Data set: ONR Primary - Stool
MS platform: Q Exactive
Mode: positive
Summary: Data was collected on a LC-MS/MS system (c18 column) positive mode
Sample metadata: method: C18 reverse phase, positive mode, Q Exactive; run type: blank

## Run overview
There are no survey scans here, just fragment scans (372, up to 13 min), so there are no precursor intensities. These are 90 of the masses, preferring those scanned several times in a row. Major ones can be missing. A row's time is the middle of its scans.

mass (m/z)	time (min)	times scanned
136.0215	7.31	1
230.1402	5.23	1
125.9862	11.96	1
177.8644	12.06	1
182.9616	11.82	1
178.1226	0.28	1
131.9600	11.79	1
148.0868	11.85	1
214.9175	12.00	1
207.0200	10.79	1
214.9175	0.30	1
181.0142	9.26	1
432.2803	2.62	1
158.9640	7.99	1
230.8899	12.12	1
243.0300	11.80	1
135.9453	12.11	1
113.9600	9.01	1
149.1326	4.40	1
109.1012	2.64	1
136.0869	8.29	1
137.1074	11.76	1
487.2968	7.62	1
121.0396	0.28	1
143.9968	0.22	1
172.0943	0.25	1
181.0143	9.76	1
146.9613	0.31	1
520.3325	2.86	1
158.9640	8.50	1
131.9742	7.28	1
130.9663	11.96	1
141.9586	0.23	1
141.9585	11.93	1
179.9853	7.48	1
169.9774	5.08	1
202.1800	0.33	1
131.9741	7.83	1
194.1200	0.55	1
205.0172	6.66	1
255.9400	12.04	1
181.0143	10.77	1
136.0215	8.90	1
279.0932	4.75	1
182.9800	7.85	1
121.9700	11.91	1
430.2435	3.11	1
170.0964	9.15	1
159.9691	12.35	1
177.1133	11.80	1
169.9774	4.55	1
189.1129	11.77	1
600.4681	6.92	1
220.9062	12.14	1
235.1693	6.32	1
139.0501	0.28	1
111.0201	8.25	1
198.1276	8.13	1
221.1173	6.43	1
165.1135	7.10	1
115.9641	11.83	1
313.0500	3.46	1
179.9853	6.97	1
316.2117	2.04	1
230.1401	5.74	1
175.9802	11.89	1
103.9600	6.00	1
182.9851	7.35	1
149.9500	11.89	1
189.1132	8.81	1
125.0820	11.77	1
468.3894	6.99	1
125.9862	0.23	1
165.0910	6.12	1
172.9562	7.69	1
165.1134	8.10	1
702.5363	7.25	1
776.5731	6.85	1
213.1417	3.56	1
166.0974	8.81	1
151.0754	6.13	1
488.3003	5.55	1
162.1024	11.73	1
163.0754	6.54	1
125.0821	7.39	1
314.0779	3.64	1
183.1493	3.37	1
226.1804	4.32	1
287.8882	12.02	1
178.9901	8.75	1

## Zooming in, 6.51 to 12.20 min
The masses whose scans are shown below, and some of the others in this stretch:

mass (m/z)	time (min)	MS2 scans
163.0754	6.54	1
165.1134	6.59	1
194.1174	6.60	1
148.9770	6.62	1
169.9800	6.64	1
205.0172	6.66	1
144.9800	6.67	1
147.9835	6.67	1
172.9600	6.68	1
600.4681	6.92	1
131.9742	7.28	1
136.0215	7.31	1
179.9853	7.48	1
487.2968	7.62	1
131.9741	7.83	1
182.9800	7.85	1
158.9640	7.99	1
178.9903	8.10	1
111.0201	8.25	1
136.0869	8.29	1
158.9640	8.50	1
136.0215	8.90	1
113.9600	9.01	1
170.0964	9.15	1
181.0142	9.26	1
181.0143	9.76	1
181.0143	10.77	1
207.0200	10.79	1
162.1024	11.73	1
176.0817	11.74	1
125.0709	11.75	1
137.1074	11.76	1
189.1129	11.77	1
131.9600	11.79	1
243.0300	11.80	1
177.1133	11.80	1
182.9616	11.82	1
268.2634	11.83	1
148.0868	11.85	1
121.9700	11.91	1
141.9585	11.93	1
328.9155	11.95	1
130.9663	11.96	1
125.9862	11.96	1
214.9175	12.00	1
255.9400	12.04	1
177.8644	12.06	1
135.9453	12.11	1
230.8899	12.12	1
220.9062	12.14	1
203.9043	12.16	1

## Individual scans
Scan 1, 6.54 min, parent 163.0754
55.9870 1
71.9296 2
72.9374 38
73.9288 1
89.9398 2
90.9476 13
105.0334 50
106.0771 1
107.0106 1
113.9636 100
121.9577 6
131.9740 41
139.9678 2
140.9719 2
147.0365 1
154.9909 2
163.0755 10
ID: The ion is C10H11O2+. Much of the strong signal is not assigned to this ion.

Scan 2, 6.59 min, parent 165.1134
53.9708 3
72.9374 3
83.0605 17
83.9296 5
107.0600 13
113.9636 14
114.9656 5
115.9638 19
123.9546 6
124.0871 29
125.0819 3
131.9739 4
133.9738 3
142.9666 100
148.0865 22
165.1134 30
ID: Ion formula probably C8H13N4+. Much of the strong signal is not assigned to this ion.

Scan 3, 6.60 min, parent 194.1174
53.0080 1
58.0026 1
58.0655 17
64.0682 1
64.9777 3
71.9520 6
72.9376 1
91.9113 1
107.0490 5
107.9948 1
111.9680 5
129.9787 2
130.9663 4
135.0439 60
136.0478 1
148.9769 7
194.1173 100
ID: The ion is C11H16NO2+. This scan alone may not settle the call. (p = 0.97).
Structure candidates for C11H16NO2 [M]+, most likely first: (4-carboxyphenyl)methyl-trimethylazanium, C[N+](C)(C)Cc1ccc(C(=O)O)cc1 (0.47); not listed (0.53)
Peak formulas, by exact mass: 58.0655: C3H8N+; 107.0490: C7H7O+; 135.0439: C8H7O2+; 194.1173: C11H16NO2+ precursor

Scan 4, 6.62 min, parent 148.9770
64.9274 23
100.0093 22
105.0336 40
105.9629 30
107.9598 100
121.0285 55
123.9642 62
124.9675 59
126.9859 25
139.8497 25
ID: Reads as inorganic or metal-containing ion. (p = 0.65)

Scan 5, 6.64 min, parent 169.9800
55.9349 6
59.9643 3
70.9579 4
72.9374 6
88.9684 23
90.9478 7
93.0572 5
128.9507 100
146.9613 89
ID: Reads as inorganic or metal-containing ion. (p = 0.80)

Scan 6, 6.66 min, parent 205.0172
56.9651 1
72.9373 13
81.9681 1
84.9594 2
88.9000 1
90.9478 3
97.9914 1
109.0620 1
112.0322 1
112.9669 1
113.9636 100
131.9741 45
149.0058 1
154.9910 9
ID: Reads as inorganic or metal-containing ion. (p = 0.80)

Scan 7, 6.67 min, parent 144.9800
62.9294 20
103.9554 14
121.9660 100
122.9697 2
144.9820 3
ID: Reads as inorganic or metal-containing ion. This scan alone may not settle the call. (p = 0.78)

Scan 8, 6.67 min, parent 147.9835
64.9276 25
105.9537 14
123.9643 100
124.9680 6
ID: Reads as inorganic or metal-containing ion. (p = 0.80)

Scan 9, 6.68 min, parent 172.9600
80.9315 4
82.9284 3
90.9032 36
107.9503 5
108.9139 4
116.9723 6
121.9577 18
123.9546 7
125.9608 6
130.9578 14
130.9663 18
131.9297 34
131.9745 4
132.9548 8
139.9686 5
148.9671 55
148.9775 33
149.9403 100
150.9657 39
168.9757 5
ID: Reads as inorganic or metal-containing ion. (p = 0.80)

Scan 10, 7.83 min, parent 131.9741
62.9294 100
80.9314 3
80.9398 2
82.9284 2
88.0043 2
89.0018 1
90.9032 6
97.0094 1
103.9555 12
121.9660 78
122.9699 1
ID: Reads as inorganic or metal-containing ion. (p = 0.80)

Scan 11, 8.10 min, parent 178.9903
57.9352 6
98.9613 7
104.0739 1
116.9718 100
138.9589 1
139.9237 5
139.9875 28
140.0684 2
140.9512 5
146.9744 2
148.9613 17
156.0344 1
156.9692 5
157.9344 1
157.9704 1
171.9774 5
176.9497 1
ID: Reads as inorganic or metal-containing ion. (p = 0.80)

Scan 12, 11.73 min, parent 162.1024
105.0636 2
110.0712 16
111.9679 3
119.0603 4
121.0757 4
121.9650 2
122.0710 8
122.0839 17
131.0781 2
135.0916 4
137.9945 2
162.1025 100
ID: Likely formula C9H11N3 ([M+H]+, ion C9H12N3+). (p = 0.78).
Peak formulas, by exact mass: 110.0712: C5H8N3+; 119.0603: C7H7N2+; 121.0757: C7H9N2+; 122.0710: C6H8N3+; 122.0839: C7H10N2+•; 135.0916: C8H11N2+; 162.1025: C9H12N3+ precursor

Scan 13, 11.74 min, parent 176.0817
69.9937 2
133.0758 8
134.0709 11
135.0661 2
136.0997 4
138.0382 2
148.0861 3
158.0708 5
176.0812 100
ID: The ion is C9H10N3O+. (p = 1.00).
Peak formulas, by exact mass: 133.0758: C8H9N2+; 134.0709: C7H8N3+; 148.0861: C8H10N3+; 158.0708: C9H8N3+; 176.0812: C9H10N3O+ precursor

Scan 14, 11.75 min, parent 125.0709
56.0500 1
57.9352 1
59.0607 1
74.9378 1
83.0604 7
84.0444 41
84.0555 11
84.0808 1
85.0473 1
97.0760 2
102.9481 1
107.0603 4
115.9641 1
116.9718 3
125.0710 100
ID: The ion is C6H9N2O+. (p = 1.00).
Peak formulas, by exact mass: 83.0604: C4H7N2+; 84.0444: C4H6NO+; 97.0760: C5H9N2+; 107.0603: C6H7N2+; 125.0710: C6H9N2O+ precursor

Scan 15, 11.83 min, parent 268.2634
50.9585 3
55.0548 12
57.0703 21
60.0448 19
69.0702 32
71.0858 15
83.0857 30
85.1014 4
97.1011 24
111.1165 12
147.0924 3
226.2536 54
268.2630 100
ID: The ion is C17H34NO+. (p = 1.00).
Peak formulas, by exact mass: 55.0548: C4H7+; 57.0703: C4H9+; 60.0448: C2H6NO+; 69.0702: C5H9+; 71.0858: C5H11+; 83.0857: C6H11+; 85.1014: C6H13+; 97.1011: C7H13+; 111.1165: C8H15+; 226.2536: C15H32N+; 268.2630: C17H34NO+ precursor

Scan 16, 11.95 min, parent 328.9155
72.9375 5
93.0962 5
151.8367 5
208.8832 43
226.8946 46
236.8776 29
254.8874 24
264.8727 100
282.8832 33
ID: Reads as inorganic or metal-containing ion. (p = 0.80)

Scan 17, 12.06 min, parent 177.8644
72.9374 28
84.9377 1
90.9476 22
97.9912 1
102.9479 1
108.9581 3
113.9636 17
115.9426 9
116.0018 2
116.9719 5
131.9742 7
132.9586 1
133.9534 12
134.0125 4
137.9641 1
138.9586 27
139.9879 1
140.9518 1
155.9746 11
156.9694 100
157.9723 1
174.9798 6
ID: Reads as inorganic or metal-containing ion. (p = 0.65)

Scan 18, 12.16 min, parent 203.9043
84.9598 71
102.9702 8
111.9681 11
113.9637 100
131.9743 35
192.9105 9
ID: Reads as inorganic or metal-containing ion. (p = 0.80)

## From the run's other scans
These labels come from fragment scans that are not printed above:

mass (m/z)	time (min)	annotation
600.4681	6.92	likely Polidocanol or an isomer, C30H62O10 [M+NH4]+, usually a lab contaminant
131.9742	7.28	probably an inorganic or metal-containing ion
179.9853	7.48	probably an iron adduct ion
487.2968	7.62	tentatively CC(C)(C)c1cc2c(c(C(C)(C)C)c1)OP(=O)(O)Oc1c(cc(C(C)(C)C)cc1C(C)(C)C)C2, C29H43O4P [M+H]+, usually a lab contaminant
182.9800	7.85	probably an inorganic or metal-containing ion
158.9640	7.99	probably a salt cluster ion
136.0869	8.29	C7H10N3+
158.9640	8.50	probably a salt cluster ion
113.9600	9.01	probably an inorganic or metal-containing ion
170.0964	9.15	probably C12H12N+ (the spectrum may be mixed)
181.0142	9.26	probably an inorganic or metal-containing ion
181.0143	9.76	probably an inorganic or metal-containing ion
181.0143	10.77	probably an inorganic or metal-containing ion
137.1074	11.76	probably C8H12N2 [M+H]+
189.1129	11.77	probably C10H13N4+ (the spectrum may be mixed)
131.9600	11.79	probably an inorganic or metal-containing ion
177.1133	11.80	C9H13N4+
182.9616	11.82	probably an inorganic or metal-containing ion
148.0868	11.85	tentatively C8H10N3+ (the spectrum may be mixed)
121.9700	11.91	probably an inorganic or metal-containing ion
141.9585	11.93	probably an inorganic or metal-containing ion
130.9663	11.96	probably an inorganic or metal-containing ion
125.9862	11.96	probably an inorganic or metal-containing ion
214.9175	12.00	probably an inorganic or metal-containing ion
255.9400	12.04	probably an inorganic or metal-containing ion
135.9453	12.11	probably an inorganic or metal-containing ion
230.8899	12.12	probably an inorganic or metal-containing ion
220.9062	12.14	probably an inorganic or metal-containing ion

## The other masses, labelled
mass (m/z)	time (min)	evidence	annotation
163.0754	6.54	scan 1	probably C10H11O2+ (the spectrum may be mixed)
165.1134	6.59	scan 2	tentatively C8H13N4+ (the spectrum may be mixed)
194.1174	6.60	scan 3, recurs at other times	probably C11H16NO2+ (perhaps background, or a peak's tail)
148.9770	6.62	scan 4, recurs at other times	probably an inorganic or metal-containing ion (perhaps background, or a peak's tail)
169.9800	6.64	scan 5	probably an inorganic or metal-containing ion
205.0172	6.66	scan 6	probably an inorganic or metal-containing ion
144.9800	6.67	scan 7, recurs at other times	probably an inorganic or metal-containing ion (perhaps background, or a peak's tail)
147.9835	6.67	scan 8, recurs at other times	probably an inorganic or metal-containing ion (perhaps background, or a peak's tail)
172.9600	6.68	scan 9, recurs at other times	probably an inorganic or metal-containing ion (perhaps background, or a peak's tail)
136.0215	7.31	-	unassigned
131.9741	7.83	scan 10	probably an inorganic or metal-containing ion
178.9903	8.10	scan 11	probably an inorganic or metal-containing ion
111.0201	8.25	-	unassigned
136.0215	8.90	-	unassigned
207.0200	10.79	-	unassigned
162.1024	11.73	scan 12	probably C9H11N3 [M+H]+
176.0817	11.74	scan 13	C9H10N3O+
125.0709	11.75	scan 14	C6H9N2O+
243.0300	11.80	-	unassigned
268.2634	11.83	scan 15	C17H34NO+
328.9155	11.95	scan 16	probably an inorganic or metal-containing ion
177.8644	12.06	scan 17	probably an inorganic or metal-containing ion
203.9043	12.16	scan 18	probably an inorganic or metal-containing ion